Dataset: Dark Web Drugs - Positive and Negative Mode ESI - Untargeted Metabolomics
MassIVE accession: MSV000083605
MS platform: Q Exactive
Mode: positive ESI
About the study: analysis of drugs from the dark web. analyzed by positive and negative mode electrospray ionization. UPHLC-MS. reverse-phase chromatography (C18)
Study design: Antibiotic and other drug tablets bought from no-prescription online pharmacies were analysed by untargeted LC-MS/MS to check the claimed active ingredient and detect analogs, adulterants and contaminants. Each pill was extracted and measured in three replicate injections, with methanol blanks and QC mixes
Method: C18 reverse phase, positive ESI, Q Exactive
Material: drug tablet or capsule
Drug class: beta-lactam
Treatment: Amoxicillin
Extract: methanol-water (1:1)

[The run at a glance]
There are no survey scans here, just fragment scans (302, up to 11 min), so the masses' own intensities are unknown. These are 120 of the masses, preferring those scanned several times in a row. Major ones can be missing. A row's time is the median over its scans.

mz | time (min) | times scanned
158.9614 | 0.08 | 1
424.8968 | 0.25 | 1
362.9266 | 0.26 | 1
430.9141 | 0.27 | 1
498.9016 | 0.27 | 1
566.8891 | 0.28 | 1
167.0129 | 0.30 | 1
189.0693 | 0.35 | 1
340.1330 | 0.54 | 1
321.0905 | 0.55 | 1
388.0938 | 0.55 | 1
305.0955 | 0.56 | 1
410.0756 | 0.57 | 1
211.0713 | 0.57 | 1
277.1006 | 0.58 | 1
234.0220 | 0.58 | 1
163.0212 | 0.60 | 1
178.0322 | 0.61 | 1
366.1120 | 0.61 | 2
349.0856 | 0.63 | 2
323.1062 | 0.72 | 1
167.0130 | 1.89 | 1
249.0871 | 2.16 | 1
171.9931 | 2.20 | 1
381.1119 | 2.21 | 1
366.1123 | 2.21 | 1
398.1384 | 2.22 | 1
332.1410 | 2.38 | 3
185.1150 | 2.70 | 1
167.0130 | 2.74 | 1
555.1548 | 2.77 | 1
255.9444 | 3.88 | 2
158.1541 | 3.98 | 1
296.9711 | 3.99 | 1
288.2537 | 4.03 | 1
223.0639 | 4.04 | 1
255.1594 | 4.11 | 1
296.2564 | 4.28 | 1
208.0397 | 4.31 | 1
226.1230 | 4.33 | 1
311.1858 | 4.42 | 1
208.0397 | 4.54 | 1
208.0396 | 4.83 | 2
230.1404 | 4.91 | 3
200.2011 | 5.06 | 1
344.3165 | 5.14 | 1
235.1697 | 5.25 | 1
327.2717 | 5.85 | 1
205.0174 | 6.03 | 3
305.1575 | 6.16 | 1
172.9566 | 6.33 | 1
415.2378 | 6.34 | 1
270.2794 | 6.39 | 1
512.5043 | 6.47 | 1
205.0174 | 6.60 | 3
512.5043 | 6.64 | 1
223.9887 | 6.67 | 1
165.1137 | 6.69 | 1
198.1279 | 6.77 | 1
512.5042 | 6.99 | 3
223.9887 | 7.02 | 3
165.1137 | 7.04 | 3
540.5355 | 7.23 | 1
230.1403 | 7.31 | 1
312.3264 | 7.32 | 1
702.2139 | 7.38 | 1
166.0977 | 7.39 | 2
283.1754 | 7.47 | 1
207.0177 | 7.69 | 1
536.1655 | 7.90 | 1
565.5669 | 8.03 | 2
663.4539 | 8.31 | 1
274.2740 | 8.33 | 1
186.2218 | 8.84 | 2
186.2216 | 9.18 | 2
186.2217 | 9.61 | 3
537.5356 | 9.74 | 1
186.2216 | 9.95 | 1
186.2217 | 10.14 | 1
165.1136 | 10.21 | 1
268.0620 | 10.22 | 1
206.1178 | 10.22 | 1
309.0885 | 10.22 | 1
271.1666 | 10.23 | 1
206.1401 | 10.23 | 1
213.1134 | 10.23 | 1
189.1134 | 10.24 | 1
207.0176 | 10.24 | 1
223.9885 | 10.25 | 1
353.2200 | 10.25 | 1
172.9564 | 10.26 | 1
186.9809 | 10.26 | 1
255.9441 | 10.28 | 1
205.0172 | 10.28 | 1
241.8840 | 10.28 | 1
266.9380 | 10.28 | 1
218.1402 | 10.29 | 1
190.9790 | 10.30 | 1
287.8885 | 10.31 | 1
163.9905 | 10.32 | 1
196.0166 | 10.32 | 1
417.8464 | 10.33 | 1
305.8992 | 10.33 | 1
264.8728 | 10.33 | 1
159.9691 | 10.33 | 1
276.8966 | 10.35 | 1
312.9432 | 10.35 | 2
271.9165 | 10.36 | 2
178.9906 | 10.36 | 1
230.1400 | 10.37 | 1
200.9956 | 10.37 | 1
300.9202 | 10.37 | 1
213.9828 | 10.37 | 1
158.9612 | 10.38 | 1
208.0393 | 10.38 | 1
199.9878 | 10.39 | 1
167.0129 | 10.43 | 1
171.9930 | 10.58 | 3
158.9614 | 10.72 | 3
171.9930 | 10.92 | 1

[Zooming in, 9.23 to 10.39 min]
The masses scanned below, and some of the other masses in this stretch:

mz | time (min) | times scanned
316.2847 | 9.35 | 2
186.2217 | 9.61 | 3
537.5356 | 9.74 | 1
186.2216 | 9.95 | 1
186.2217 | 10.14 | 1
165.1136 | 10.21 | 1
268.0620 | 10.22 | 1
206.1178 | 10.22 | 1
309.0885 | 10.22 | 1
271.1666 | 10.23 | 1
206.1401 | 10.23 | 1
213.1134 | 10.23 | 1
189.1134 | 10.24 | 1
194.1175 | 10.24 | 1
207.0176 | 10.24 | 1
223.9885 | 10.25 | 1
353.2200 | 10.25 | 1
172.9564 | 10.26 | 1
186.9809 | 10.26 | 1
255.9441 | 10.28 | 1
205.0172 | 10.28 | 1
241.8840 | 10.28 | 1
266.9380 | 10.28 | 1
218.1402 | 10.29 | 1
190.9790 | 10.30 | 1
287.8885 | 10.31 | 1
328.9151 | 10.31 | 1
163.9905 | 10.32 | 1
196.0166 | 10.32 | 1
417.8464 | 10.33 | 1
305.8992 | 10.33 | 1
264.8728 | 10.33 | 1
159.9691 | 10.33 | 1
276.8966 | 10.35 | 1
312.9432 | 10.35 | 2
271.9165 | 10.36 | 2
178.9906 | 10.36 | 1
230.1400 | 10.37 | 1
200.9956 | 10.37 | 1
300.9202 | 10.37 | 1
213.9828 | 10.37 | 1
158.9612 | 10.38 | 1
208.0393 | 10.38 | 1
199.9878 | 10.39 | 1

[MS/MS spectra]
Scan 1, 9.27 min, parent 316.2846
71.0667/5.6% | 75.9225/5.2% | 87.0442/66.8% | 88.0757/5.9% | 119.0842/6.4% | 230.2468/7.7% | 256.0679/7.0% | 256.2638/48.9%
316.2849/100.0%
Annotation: Tentatively 2-[dodecyl(2-hydroxyethyl)amino]ethyl acetate, CCCCCCCCCCCCN(CCO)CCOC(C)=O or a related isomer (C18H37NO3, [M+H]+).
Candidates for C18H37NO3 [M+H]+, with the chance of each:
2-[dodecyl(2-hydroxyethyl)amino]ethyl acetate, CCCCCCCCCCCCN(CCO)CCOC(C)=O, p=35%
other, p=65%
Peak formulas, by exact mass:
87.0442 C4H7O2+
88.0757 C4H10NO+
230.2468 C14H32NO+
256.2638 C16H34NO+
316.2849 C18H38NO3+ (precursor)

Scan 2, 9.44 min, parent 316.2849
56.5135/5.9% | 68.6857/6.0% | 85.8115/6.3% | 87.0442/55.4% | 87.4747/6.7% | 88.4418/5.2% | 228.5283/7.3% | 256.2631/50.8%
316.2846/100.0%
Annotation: Ion C18H38NO3+, likely [M+H]+ of C18H37NO3; structure open.
Peak formulas, by exact mass:
87.0442 C4H7O2+
256.2631 C16H34NO+
316.2846 C18H38NO3+ (precursor)

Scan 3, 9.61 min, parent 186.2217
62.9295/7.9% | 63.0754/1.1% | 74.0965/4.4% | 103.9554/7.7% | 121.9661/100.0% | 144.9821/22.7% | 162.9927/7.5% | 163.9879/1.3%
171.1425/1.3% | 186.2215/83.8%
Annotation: Tentative composition C12H28N+. Much of the strong signal is not assigned to this ion.

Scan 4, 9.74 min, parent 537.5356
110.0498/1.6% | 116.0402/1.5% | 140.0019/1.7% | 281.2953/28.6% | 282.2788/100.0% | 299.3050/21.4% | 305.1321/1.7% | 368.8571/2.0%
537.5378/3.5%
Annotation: Likely N-[2-(hexadecanoylamino)ethyl]hexadecanamide, CCCCCCCCCCCCCCCC(=O)NCCNC(=O)CCCCCCCCCCCCCCC or a close isomer (C34H68N2O2, [M+H]+). Likely class: Fatty Acyls.
Peak formulas, by exact mass:
281.2953 C18H37N2+
282.2788 C18H36NO+
299.3050 C18H39N2O+
537.5378 C34H69N2O2+ (precursor)

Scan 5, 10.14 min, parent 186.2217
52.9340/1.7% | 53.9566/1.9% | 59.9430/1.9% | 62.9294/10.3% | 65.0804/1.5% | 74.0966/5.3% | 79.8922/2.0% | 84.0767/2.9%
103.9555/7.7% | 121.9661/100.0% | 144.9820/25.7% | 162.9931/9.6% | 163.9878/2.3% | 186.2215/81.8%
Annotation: Tentative composition C12H28N+. Much of the strong signal is not assigned to this ion.

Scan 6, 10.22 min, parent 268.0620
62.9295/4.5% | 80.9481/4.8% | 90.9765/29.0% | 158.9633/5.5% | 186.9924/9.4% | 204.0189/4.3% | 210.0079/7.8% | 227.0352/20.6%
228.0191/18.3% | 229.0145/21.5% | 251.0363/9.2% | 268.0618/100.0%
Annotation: Reads as iron adduct ion (FeC9H16N4O2+).

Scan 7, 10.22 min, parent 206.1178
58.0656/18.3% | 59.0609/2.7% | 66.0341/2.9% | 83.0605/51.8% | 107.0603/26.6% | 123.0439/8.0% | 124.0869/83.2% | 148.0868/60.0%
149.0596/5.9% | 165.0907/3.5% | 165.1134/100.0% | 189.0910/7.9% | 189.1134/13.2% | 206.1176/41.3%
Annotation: Tentative composition C12H16NO2+. The call may need more than this one scan.

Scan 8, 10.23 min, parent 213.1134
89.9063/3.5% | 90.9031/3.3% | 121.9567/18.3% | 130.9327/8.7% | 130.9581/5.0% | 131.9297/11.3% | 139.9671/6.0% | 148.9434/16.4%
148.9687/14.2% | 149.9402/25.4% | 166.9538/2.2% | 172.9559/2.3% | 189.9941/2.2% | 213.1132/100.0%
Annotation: Reads as inorganic or metal-containing ion.

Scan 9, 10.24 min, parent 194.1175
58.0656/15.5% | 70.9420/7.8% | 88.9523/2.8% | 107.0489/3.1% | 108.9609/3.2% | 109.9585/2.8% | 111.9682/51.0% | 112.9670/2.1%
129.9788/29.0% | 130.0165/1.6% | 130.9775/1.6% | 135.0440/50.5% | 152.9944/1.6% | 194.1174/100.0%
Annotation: Composition C11H16NO2+; not identified further. This scan alone may not settle the call.

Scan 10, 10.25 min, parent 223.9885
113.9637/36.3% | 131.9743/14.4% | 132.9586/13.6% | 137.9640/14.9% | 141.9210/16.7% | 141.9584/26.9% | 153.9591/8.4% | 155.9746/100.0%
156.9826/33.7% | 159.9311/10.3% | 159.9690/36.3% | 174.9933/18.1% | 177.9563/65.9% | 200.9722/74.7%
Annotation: Reads as inorganic or metal-containing ion.

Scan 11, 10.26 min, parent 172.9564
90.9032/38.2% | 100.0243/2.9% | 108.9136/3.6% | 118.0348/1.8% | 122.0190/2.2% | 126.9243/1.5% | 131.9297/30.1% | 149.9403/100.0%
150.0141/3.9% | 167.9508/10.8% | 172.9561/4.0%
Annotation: Reads as inorganic or metal-containing ion.

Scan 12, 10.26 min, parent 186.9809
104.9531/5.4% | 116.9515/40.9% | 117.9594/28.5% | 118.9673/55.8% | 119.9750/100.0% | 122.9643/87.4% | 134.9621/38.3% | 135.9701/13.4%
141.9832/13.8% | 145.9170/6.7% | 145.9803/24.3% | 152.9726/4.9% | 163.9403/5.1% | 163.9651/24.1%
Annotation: Reads as inorganic or metal-containing ion.

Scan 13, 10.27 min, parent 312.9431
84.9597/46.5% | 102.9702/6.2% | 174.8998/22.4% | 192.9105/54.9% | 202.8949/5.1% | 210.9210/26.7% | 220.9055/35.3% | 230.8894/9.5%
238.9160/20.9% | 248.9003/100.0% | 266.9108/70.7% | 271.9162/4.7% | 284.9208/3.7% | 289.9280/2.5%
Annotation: Reads as inorganic or metal-containing ion.

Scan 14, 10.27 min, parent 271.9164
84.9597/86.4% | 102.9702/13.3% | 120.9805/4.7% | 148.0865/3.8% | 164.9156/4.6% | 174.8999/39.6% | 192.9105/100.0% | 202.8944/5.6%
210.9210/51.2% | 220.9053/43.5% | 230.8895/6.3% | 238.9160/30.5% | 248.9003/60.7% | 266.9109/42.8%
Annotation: Reads as inorganic or metal-containing ion.

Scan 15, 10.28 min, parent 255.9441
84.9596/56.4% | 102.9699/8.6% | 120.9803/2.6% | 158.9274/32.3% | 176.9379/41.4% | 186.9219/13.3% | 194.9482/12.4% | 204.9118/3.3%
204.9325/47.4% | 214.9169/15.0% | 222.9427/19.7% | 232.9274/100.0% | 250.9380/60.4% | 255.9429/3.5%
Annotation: Reads as inorganic or metal-containing ion.

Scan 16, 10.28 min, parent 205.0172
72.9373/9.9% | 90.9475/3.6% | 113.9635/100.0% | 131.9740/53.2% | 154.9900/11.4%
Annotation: Reads as inorganic or metal-containing ion.

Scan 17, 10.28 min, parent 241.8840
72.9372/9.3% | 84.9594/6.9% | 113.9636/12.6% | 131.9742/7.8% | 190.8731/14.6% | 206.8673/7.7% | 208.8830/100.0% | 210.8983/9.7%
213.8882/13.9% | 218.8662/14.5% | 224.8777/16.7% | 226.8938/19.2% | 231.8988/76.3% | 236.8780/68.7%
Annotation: Reads as inorganic or metal-containing ion.

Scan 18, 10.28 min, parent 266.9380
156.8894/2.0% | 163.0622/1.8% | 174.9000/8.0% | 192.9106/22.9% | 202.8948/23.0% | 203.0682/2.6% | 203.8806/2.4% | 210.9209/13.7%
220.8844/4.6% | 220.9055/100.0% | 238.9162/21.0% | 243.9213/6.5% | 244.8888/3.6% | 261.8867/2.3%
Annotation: Reads as inorganic or metal-containing ion.

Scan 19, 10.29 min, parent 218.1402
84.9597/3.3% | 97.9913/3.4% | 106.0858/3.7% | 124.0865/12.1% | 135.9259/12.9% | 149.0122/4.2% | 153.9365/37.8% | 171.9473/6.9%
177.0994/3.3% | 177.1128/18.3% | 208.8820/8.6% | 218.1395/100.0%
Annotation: Unknown.

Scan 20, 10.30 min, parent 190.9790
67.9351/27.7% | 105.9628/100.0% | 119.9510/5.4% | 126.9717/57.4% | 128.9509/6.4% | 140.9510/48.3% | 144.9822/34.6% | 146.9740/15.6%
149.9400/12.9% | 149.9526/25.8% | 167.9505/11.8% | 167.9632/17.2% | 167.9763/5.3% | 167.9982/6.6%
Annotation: Reads as inorganic or metal-containing ion.

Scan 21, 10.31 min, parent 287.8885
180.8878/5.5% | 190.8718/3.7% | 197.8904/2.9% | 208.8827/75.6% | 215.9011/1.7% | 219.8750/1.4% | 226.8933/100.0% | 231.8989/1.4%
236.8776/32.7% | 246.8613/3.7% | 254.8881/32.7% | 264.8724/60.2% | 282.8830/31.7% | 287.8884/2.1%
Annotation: Reads as inorganic or metal-containing ion.

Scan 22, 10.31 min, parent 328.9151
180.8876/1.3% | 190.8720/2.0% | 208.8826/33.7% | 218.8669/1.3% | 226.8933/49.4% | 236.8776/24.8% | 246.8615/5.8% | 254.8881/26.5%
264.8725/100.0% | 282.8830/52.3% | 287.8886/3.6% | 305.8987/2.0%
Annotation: Reads as inorganic or metal-containing ion.

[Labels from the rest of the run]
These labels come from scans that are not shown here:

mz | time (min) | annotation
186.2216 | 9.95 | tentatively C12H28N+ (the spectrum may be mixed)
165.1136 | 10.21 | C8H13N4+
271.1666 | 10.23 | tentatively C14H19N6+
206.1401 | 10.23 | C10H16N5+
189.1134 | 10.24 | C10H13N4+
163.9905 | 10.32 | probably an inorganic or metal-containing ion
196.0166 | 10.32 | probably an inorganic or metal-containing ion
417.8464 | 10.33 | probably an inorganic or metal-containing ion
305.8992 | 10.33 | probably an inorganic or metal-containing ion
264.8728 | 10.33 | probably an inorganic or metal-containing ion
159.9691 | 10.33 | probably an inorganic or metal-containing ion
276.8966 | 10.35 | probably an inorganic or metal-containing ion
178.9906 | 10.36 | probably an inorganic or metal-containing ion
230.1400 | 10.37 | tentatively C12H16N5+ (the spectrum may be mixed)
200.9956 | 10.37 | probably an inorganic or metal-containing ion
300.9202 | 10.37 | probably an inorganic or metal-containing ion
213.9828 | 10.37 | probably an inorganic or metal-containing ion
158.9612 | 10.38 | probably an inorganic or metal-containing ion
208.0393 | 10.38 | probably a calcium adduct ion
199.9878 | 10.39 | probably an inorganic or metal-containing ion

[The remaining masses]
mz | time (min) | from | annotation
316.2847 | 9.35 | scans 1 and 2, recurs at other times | tentatively 2-[dodecyl(2-hydroxyethyl)amino]ethyl acetate or an isomer, C18H37NO3 [M+H]+, usually a lab contaminant (perhaps background, or a peak's tail)
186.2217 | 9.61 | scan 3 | tentatively C12H28N+ (the spectrum may be mixed)
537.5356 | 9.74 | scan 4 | likely N-[2-(hexadecanoylamino)ethyl]hexadecanamide or an isomer, C34H68N2O2 [M+H]+, usually a lab contaminant
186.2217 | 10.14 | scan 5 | tentatively C12H28N+ (the spectrum may be mixed)
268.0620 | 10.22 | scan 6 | probably an iron adduct ion
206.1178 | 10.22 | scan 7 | tentatively C12H16NO2+
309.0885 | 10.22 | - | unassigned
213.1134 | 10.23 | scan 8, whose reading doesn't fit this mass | unassigned
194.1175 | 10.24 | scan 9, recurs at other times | probably C11H16NO2+ (perhaps background, or a peak's tail)
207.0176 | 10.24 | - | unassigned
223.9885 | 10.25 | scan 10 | probably an inorganic or metal-containing ion
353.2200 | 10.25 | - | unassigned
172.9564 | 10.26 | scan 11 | probably an inorganic or metal-containing ion
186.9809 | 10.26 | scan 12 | probably an inorganic or metal-containing ion
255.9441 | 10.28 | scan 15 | probably an inorganic or metal-containing ion
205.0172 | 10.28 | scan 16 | probably an inorganic or metal-containing ion
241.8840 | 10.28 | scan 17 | probably an inorganic or metal-containing ion
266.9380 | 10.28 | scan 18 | probably an inorganic or metal-containing ion
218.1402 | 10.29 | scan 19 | unassigned
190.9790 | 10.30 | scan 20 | probably an inorganic or metal-containing ion
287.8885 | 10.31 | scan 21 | probably an inorganic or metal-containing ion
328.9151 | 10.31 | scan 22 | probably an inorganic or metal-containing ion
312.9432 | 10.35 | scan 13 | probably an inorganic or metal-containing ion
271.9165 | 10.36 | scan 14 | probably an inorganic or metal-containing ion